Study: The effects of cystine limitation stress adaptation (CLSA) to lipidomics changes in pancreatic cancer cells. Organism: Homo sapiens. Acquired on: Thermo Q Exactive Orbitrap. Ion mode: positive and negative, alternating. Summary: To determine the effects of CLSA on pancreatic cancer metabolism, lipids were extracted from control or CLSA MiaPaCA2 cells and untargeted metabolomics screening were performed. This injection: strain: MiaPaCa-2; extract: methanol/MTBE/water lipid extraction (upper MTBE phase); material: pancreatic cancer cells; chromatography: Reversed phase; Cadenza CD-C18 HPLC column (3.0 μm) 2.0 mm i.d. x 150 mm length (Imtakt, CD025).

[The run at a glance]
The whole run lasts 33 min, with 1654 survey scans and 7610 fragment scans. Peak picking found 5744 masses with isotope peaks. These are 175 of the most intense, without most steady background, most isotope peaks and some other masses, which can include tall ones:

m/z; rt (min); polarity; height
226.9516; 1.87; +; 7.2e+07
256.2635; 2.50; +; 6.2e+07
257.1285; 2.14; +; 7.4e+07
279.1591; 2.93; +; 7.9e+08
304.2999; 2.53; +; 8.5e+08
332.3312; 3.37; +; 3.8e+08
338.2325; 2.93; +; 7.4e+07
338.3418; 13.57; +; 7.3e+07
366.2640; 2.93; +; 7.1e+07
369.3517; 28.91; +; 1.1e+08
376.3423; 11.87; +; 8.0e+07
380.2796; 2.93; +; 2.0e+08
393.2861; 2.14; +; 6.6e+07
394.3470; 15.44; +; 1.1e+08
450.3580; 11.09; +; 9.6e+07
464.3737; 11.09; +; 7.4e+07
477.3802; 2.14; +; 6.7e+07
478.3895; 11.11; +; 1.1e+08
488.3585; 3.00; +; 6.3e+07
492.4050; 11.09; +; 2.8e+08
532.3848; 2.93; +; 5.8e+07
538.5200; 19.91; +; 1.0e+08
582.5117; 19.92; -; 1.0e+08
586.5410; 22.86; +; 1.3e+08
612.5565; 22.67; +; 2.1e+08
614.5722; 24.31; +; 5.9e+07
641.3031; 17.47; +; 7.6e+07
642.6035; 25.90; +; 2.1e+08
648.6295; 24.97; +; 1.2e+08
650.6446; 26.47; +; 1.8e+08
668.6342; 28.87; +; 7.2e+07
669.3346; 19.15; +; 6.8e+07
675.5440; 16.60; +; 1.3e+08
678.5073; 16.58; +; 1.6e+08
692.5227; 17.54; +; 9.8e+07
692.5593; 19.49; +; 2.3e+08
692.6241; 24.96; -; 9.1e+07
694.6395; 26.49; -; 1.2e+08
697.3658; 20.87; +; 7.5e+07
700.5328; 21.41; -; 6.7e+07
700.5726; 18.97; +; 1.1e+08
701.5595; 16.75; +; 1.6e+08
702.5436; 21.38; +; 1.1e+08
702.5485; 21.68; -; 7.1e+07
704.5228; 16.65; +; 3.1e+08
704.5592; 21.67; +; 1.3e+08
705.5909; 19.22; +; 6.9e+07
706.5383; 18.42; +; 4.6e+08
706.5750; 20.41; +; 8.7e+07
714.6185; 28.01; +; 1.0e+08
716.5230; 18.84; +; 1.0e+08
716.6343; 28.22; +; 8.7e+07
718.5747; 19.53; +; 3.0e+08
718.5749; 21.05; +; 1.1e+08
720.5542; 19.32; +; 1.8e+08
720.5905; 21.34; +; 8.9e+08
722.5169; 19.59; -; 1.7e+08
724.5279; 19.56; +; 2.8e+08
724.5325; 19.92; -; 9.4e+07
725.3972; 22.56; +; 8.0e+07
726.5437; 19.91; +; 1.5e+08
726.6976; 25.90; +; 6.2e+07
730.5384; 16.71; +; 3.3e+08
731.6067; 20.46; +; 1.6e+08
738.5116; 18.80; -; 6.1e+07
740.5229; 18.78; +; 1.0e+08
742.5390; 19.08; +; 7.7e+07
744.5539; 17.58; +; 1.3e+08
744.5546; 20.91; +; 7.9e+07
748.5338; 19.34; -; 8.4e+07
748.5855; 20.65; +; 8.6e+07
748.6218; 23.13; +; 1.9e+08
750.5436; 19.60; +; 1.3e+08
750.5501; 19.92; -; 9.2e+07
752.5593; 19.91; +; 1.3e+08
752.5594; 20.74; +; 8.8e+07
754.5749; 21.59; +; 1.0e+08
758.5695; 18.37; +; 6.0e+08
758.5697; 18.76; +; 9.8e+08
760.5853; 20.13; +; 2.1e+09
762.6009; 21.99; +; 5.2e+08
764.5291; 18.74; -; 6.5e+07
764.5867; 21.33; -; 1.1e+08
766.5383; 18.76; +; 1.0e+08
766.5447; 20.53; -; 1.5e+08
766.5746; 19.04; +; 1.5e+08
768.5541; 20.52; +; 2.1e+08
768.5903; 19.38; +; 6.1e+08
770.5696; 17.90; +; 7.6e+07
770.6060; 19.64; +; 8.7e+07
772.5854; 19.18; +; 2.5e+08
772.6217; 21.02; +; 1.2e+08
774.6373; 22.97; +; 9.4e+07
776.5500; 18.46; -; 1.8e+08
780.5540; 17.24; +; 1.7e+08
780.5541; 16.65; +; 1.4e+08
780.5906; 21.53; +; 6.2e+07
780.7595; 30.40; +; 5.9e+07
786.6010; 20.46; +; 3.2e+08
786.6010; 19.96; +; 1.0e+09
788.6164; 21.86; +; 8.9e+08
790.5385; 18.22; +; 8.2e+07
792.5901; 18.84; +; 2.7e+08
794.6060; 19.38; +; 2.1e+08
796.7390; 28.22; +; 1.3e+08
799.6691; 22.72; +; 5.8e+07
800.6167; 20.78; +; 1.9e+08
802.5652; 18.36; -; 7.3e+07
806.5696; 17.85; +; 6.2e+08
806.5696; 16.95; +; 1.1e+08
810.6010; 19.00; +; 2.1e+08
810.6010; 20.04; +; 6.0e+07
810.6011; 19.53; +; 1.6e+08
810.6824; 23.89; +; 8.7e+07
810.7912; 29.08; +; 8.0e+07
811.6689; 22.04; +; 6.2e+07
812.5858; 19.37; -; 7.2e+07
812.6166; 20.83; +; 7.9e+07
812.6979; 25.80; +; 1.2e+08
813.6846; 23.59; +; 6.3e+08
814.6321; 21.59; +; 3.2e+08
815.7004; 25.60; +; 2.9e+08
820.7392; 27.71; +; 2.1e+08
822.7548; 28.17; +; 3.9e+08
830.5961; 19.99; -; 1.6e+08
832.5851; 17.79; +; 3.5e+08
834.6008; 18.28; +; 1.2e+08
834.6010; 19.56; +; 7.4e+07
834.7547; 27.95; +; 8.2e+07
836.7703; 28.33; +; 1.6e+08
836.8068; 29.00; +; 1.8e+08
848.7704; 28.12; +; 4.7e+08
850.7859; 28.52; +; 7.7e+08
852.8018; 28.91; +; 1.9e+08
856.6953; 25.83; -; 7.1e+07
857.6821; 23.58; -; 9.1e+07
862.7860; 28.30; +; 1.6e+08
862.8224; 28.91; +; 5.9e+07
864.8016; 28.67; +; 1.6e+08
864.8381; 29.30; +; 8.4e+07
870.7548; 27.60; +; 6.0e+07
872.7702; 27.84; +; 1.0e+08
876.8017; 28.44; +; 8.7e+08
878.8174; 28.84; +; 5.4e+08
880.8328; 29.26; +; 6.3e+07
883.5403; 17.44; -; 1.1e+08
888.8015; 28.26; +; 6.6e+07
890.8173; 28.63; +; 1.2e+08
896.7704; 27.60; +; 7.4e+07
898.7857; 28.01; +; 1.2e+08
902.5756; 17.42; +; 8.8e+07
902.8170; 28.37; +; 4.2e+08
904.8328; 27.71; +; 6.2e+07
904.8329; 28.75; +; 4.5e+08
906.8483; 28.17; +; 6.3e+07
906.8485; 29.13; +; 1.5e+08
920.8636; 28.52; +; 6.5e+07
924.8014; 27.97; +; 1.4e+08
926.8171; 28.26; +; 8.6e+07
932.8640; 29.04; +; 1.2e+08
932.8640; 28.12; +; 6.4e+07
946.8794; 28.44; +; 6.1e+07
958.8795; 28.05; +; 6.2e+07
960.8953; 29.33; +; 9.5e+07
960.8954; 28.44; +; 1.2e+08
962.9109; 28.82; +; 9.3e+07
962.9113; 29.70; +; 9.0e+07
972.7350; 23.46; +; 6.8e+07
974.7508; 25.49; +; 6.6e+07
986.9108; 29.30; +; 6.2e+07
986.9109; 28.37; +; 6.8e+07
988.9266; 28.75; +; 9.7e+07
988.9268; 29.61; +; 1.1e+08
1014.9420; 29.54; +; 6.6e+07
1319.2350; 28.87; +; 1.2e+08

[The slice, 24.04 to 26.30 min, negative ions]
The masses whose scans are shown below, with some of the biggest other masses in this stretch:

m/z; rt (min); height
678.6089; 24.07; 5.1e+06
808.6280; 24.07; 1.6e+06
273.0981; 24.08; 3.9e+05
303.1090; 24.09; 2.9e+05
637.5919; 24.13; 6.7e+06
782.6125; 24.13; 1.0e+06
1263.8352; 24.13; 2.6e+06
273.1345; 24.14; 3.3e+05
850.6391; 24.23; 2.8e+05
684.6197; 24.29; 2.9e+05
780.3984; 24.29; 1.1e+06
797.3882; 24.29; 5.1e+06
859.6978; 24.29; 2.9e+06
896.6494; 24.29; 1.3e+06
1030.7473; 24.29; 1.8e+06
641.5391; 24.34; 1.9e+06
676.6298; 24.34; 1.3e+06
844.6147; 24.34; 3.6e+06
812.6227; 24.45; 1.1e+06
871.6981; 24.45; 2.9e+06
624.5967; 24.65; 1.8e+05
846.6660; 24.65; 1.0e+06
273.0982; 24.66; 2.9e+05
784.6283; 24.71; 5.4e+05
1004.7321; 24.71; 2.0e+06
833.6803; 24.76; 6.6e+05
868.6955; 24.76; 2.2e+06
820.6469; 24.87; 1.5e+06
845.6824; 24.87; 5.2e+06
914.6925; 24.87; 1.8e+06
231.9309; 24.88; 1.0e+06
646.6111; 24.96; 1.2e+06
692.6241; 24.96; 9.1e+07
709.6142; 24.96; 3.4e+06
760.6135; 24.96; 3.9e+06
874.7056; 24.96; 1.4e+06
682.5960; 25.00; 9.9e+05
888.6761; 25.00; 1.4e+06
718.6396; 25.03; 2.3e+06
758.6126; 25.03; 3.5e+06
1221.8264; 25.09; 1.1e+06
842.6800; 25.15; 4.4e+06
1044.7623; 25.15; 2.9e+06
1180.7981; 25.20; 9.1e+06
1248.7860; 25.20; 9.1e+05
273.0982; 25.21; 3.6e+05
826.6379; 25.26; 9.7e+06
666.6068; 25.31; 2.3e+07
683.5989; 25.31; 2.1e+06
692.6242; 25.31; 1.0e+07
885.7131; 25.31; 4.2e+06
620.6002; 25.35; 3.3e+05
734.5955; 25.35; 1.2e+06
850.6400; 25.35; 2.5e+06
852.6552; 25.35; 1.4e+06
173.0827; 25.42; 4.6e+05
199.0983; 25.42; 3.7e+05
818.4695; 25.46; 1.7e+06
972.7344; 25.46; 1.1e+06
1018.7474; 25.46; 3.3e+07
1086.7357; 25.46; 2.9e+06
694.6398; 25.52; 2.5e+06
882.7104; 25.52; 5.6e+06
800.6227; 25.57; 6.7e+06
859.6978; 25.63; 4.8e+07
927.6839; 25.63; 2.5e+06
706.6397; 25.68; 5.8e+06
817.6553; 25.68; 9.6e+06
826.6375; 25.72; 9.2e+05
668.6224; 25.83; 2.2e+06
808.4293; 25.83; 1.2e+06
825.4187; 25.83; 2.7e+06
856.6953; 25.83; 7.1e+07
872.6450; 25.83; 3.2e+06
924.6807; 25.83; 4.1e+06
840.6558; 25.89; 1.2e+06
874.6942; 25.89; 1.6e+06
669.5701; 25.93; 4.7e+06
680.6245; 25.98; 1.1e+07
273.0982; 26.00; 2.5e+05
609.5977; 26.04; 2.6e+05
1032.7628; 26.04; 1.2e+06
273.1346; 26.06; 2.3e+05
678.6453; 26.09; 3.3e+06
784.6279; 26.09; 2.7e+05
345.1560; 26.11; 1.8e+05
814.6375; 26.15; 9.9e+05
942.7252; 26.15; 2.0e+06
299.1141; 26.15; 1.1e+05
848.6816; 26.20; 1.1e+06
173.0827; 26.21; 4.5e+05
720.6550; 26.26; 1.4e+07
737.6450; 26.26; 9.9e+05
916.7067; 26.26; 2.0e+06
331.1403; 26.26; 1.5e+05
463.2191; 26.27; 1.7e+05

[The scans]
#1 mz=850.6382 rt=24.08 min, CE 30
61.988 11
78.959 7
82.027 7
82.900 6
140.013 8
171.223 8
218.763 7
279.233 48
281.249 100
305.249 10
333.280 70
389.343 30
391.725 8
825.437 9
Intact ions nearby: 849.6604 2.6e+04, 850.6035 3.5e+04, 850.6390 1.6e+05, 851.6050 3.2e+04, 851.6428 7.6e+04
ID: Assigned ions: 333.280 C22H37O2-, 281.249 C18H33O2-. phosphatidylethanolamine; PE 18:1_26:3; C49H90NO8P; [M-H]-.

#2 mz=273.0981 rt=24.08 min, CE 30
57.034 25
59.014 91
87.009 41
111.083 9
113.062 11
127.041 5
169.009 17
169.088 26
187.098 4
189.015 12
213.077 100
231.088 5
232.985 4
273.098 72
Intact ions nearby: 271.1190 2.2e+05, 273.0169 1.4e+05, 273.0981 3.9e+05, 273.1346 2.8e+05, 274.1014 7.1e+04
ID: Fragments: 213.077 C10H13O5-, 87.009 C3H3O3-, 59.014 C2H3O2-. Composition C12H17O7-; not identified further.

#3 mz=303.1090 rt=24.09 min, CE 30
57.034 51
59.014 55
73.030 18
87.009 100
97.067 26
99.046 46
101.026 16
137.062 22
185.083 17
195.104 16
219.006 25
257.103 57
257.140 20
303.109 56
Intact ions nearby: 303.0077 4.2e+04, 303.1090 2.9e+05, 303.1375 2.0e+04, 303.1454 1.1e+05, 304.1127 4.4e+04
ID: Assigned ions: 257.103 C12H17O6-, 87.009 C3H3O3-. Composition C13H19O8-; not identified further.

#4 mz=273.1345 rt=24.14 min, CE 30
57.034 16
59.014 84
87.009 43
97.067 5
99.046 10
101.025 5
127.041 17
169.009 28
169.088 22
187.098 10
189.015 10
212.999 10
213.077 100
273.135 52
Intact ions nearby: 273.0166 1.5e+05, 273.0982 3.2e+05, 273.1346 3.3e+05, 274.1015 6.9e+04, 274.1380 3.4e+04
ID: Peaks explained: 213.077 C10H13O5-, 169.088 C9H13O3-, 87.009 C3H3O3-, 59.014 C2H3O2-. Composition C13H21O6-; not identified further.

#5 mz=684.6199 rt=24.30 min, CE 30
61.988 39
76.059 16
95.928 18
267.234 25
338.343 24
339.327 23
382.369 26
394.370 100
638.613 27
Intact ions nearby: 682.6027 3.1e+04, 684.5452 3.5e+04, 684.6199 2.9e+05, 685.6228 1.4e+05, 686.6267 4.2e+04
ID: Composition C41H82NO6-; not identified further. Likely class: Sphingolipids.

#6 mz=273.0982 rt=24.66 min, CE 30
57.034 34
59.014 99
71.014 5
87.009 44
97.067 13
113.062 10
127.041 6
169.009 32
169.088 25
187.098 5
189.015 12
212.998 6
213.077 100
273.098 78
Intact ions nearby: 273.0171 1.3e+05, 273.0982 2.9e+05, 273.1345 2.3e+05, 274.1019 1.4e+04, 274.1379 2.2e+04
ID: Assigned ions: 213.077 C10H13O5-, 87.009 C3H3O3-, 59.014 C2H3O2-. Composition C12H17O7-; not identified further.

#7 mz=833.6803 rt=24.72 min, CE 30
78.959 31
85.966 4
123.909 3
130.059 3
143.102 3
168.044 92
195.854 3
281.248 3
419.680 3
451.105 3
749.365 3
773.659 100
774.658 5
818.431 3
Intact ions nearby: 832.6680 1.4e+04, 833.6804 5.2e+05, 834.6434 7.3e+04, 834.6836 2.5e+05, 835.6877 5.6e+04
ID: Assigned ions: 168.044 C4H11NO4P-, 78.959 O3P-. Lipid: SM 40:0;O2 (C45H93N2O6P, [M+HCOO]-).

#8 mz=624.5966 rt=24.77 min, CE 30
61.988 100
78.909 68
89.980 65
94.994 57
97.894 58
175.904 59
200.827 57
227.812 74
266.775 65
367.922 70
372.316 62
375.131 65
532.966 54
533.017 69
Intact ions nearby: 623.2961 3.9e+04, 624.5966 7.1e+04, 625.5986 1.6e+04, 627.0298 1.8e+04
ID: Reads as inorganic or metal-containing ion.

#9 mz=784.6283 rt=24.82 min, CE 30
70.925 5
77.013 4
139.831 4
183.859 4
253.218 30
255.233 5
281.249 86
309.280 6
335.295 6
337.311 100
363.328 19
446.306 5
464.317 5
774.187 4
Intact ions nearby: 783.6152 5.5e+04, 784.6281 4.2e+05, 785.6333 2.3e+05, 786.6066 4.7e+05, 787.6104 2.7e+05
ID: Fragments: 363.328 C24H43O2-, 337.311 C22H41O2-, 335.295 C22H39O2-, 309.280 C20H37O2-, 281.249 C18H33O2-, 253.218 C16H29O2-. Likely formula C45H88NO7P ([M-H]-, ion C45H87NO7P-). Likely class: Glycerophospholipids.

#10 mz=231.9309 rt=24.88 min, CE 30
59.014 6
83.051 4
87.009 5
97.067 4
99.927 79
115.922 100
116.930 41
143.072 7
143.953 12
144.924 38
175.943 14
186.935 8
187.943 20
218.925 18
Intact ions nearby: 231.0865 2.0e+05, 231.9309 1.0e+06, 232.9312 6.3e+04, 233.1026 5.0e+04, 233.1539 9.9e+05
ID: Reads as inorganic or metal-containing ion.

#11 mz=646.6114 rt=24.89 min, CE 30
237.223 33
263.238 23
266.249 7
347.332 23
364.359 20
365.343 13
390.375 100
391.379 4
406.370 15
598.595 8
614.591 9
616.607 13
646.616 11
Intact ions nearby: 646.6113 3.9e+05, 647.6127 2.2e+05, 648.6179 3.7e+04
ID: Peaks explained: 390.375 C26H48NO-, 237.223 C16H29O-. Composition C42H80NO3-; not identified further. Likely class: Sphingolipids.

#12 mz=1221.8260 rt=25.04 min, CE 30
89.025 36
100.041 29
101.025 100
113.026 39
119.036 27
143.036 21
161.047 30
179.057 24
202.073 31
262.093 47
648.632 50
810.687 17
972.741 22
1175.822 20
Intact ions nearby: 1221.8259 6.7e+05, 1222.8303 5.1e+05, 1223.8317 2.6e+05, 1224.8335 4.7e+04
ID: Fragments: 262.093 C10H16NO7-, 202.073 C8H12NO5-, 161.047 C6H9O5-, 113.026 C5H5O3-, 101.025 C4H5O3-, 89.025 C3H5O3-. Composition C63H117N2O20-; not identified further. Likely class: Sphingolipids.

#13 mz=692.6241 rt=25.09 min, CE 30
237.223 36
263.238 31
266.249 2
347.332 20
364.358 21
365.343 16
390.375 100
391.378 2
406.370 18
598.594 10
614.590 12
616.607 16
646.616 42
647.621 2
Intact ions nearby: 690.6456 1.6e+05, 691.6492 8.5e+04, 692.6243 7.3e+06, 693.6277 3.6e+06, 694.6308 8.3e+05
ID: Assigned ions: 646.616 C42H80NO3-, 390.375 C26H48NO-, 237.223 C16H29O-. Composition C43H82NO5-; not identified further. Likely class: Sphingolipids.

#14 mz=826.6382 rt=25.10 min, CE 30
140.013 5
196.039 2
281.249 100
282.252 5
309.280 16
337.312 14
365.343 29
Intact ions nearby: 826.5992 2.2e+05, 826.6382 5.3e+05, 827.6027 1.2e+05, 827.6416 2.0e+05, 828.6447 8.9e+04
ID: Fragment formulas: 365.343 C24H45O2-, 281.249 C18H33O2-. [M-H]- of PE 42:2, C47H90NO8P (rule-based lipid annotation).

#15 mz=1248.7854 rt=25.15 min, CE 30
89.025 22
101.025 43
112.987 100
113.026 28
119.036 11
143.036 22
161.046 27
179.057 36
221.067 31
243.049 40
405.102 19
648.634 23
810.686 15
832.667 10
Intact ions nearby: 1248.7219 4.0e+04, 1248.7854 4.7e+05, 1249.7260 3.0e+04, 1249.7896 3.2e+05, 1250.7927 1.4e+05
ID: Composition C62H115NNaO22-; not identified further. Another ion of the same compound would help confirm this.

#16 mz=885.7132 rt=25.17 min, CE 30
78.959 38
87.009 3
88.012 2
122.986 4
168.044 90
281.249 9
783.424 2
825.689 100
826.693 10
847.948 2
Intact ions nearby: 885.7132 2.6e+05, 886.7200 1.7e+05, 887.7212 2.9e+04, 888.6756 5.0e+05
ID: Fragments: 825.689 C48H94N2O6P-, 281.249 C18H33O2-, 168.044 C4H11NO4P-, 78.959 O3P-. Lipid SM 44:2;O2 (C49H97N2O6P, [M+HCOO]-); chains and positions are not fixed.

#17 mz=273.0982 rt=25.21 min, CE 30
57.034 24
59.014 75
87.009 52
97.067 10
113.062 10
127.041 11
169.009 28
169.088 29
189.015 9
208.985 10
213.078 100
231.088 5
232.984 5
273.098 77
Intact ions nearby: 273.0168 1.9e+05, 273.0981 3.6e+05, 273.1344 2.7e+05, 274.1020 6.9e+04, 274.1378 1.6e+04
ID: Assigned ions: 213.078 C10H13O5-, 59.014 C2H3O2-. Composition C12H17O7-; not identified further.

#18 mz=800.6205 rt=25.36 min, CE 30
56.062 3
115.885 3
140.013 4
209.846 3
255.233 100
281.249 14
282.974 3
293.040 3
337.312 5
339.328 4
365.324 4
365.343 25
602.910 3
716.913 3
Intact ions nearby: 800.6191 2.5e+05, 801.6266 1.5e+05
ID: Assigned ions: 365.343 C24H45O2-, 337.312 C22H41O2-, 281.249 C18H33O2-, 255.233 C16H31O2-. phosphatidylethanolamine; PE 16:0_24:1; C45H88NO8P; [M-H]-.

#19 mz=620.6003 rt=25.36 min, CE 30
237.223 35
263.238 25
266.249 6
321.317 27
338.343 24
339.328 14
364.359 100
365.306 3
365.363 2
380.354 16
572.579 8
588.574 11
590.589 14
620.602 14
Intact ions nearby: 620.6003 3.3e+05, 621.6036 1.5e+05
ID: Fragment formulas: 364.359 C24H46NO-, 321.317 C22H41O-, 263.238 C18H31O-, 237.223 C16H29O-. Cer 40:1;O2, C40H79NO3, [M-H]- (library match).

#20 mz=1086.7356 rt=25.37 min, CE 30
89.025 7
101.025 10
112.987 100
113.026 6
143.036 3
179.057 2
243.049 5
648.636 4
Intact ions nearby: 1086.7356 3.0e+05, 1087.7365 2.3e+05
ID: Composition C56H105NNaO17-; not identified further. Another ion of the same compound would help confirm this.

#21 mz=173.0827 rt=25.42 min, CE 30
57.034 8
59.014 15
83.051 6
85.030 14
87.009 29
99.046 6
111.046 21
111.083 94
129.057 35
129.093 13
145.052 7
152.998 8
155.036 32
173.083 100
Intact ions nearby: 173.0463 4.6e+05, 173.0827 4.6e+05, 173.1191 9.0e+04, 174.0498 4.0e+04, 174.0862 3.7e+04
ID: Composition C8H13O4-; not identified further.

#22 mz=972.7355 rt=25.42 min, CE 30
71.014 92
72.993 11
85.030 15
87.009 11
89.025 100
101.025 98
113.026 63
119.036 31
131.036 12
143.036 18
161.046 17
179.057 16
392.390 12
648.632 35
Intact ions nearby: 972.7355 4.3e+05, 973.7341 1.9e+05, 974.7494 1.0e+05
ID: Fragment formulas: 101.025 C4H5O3-, 89.025 C3H5O3-. Likely formula C54H103NO13 ([M-H]-, ion C54H102NO13-). Likely class: Sphingolipids.

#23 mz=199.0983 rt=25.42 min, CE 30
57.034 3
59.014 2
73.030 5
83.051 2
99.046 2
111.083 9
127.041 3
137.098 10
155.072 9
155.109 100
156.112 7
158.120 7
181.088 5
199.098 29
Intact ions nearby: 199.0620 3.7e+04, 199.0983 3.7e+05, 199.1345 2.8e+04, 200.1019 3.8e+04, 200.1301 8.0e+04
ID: Tentative composition C10H15O4-. The call may need more than this one scan.
Chance of each structure for C10H16O4 [M-H]-:
- 2-hydroxy-6-oxo-3-prop-1-en-2-ylheptanoic acid, C=C(C)C(CCC(C)=O)C(O)C(=O)O: 0.13
- other: 0.87

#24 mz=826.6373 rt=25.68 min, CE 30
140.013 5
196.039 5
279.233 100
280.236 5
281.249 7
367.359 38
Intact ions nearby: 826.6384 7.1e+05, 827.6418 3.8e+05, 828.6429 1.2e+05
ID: Assigned ions: 367.359 C24H47O2-, 281.249 C18H33O2-, 279.233 C18H31O2-, 196.039 C5H11NO5P-. PE 18:2_24:0, C47H90NO8P, [M-H]-; phosphatidylethanolamine by its class-specific fragments.

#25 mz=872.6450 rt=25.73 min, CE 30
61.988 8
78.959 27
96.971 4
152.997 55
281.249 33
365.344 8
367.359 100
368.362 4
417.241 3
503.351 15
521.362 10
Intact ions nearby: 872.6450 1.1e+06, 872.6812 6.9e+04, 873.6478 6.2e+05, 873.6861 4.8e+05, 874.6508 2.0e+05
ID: Assigned product ions: 521.362 C27H54O7P-, 503.351 C27H52O6P-, 367.359 C24H47O2-, 281.249 C18H33O2-, 152.997 C3H6O5P-, 78.959 O3P-. Composition C48H91NO10P-; not identified further. Likely class: Glycerophospholipids.

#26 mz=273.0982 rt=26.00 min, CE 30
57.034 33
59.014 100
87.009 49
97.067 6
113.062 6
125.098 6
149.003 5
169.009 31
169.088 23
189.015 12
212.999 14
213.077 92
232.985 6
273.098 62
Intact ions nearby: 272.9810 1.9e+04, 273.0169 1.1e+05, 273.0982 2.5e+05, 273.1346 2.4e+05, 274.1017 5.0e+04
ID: Assigned product ions: 213.077 C10H13O5-, 87.009 C3H3O3-, 59.014 C2H3O2-, 57.034 C3H5O-. Composition C12H17O7-; not identified further.

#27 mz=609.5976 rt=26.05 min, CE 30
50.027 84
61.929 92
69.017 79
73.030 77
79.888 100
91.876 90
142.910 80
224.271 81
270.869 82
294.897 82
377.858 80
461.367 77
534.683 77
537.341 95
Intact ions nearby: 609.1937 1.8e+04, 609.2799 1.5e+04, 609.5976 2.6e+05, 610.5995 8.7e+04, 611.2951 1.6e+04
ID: Reads as inorganic or metal-containing ion.

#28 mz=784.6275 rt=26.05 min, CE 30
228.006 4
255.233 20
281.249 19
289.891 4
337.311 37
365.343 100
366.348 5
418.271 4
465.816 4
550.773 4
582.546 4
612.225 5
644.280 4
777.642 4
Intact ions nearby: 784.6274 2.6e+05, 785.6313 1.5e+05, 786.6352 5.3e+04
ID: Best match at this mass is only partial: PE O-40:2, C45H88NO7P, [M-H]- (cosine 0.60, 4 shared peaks). Formula: undetermined.

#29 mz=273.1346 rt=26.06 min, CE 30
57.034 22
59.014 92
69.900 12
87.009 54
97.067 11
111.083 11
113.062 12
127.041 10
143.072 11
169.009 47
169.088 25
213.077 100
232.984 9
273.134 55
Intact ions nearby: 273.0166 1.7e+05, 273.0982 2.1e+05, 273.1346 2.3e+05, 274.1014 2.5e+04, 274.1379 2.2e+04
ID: Tentative composition C13H21O6-. The call may need more than this one scan. The spectrum may be mixed.

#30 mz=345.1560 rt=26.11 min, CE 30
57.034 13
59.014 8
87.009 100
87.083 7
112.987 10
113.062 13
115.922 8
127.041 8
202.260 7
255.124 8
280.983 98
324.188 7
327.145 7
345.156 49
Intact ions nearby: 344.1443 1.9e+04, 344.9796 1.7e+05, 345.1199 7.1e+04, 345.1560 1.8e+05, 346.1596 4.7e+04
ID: Tentative composition C16H25O8-. The call may need more than this one scan. The spectrum may be mixed.

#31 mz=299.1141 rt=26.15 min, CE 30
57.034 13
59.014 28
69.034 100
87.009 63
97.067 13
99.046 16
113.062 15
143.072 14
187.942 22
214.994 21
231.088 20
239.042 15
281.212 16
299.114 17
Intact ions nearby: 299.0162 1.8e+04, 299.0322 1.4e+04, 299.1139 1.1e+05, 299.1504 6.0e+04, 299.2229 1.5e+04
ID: Fragment formulas: 231.088 C10H15O6-, 143.072 C7H11O3-, 99.046 C5H7O2-, 87.009 C3H3O3-, 69.034 C4H5O-, 59.014 C2H3O2-. Tentative composition C14H19O7-. The spectrum may be mixed.

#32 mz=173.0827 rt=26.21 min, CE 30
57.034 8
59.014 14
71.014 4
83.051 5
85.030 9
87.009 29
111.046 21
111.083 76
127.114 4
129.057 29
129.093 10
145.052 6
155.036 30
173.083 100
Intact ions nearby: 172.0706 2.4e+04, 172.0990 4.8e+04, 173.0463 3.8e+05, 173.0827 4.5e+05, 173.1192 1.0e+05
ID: Fragments: 129.057 C6H9O3-, 111.083 C7H11O-, 87.009 C3H3O3-. Composition C8H13O4-; not identified further.

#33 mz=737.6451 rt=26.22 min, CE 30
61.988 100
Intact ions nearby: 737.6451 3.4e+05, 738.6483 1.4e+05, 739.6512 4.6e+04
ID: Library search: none. Ranked ion formulas (unconfirmed): C44H85N2O6-, score 0.11.

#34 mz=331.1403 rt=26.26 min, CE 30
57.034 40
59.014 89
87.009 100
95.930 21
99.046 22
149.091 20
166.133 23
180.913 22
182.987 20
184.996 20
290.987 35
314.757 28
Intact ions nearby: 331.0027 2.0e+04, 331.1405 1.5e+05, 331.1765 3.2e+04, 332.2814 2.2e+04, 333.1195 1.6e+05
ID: Fragments: 87.009 C3H3O3-, 59.014 C2H3O2-, 57.034 C3H5O-. Tentative composition C15H23O8-.

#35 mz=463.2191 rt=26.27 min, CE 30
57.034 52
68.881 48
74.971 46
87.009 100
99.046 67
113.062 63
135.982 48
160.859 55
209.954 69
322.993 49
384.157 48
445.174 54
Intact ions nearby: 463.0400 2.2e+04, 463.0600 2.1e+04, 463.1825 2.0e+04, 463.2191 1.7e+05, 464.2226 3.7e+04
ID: Assigned ions: 99.046 C5H7O2-, 87.009 C3H3O3-. Tentative composition C21H35O11-. Some main peaks are unassigned, so the spectrum may be mixed.

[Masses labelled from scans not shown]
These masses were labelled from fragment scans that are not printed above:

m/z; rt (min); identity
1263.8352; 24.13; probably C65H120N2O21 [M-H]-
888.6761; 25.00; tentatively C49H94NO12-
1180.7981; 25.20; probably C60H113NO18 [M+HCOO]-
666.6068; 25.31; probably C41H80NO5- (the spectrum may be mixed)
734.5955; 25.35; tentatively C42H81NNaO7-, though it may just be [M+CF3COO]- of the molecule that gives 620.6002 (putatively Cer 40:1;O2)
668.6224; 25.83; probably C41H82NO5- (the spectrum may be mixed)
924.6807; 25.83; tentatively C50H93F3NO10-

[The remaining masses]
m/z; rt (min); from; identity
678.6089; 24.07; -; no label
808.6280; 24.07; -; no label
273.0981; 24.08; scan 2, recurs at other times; C12H17O7- (perhaps background, or a peak's tail)
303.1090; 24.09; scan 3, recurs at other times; C13H19O8- (perhaps background, or a peak's tail)
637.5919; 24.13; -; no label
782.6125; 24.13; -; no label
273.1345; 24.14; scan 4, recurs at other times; C13H21O6- (perhaps background, or a peak's tail)
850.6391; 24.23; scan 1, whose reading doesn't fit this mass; no label
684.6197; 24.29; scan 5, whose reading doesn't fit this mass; no label
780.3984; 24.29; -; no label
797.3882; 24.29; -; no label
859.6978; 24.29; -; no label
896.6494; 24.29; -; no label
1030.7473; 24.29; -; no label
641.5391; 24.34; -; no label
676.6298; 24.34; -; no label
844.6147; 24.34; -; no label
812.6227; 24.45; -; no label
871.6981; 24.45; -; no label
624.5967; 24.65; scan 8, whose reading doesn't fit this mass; no label
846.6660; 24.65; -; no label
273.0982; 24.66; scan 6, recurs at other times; C12H17O7- (perhaps background, or a peak's tail)
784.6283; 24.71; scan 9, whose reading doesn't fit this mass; no label
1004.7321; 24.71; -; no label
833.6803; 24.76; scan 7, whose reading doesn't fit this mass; no label
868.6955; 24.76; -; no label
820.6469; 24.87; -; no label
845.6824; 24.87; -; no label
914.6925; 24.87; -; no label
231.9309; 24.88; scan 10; probably an inorganic or metal-containing ion
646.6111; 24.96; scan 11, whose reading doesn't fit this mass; no label
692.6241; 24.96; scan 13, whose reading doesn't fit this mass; no label
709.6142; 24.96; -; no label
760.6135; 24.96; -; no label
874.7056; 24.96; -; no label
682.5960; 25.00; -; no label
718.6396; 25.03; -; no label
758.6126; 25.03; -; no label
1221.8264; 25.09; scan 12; C63H117N2O20-
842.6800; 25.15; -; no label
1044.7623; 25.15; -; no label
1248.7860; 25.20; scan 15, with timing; probably [M+HCOO+HCOONa]- of the molecule that gives 1180.7981 (C60H113NO18)
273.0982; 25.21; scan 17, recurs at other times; C12H17O7- (perhaps background, or a peak's tail)
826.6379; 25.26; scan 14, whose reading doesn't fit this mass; no label
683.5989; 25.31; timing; probably [M+NO3]- of the molecule that gives 666.6068 (C40H79NO3)
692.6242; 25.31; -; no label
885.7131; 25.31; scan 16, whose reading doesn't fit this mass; no label
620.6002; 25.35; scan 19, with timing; probably [M-H]- of the molecule that gives 666.6068 (C40H79NO3)
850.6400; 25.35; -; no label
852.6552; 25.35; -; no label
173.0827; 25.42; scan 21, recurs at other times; C8H13O4- (perhaps background, or a peak's tail)
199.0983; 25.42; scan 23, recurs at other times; tentatively C10H15O4- (perhaps background, or a peak's tail)
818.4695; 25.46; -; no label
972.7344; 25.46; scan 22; probably C54H103NO13 [M-H]-
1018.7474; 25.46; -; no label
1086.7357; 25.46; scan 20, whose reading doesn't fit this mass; no label
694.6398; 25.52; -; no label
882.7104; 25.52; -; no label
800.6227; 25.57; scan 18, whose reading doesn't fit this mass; no label
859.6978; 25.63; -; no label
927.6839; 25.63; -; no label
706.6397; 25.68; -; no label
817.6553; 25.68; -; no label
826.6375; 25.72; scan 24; PE 18:2_24:0, C47H90NO8P [M-H]-
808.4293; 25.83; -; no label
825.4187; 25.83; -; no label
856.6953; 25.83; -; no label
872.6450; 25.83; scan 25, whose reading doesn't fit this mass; no label
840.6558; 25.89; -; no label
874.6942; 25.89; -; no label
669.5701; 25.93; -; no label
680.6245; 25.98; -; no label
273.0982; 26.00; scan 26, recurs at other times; C12H17O7- (perhaps background, or a peak's tail)
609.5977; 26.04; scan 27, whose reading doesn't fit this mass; no label
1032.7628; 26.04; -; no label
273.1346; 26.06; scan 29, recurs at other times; tentatively C13H21O6- (the spectrum may be mixed) (perhaps background, or a peak's tail)
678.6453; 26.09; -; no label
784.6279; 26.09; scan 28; no label
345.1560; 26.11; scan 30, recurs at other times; tentatively C16H25O8- (the spectrum may be mixed) (perhaps background, or a peak's tail)
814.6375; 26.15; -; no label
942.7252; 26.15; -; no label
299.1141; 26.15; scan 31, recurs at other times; tentatively C14H19O7- (the spectrum may be mixed) (perhaps background, or a peak's tail)
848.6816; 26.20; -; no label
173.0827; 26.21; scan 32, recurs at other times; C8H13O4- (perhaps background, or a peak's tail)
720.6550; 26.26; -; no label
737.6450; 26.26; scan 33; no label
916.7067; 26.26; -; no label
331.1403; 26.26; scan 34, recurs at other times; tentatively C15H23O8- (perhaps background, or a peak's tail)
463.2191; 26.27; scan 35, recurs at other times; tentatively C21H35O11- (the spectrum may be mixed) (perhaps background, or a peak's tail)

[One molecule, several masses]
- At 25.20 min, 2 masses probably come from one molecule, C60H113NO18: 1180.7981 [M+HCOO]- and 1248.7860 [M+HCOO+HCOONa]-.
- At 25.31 min, 3 masses probably come from one molecule, C40H79NO3: 666.6068 [M+HCOO]-, 620.6002 [M-H]- and 683.5989 [M+NO3]-.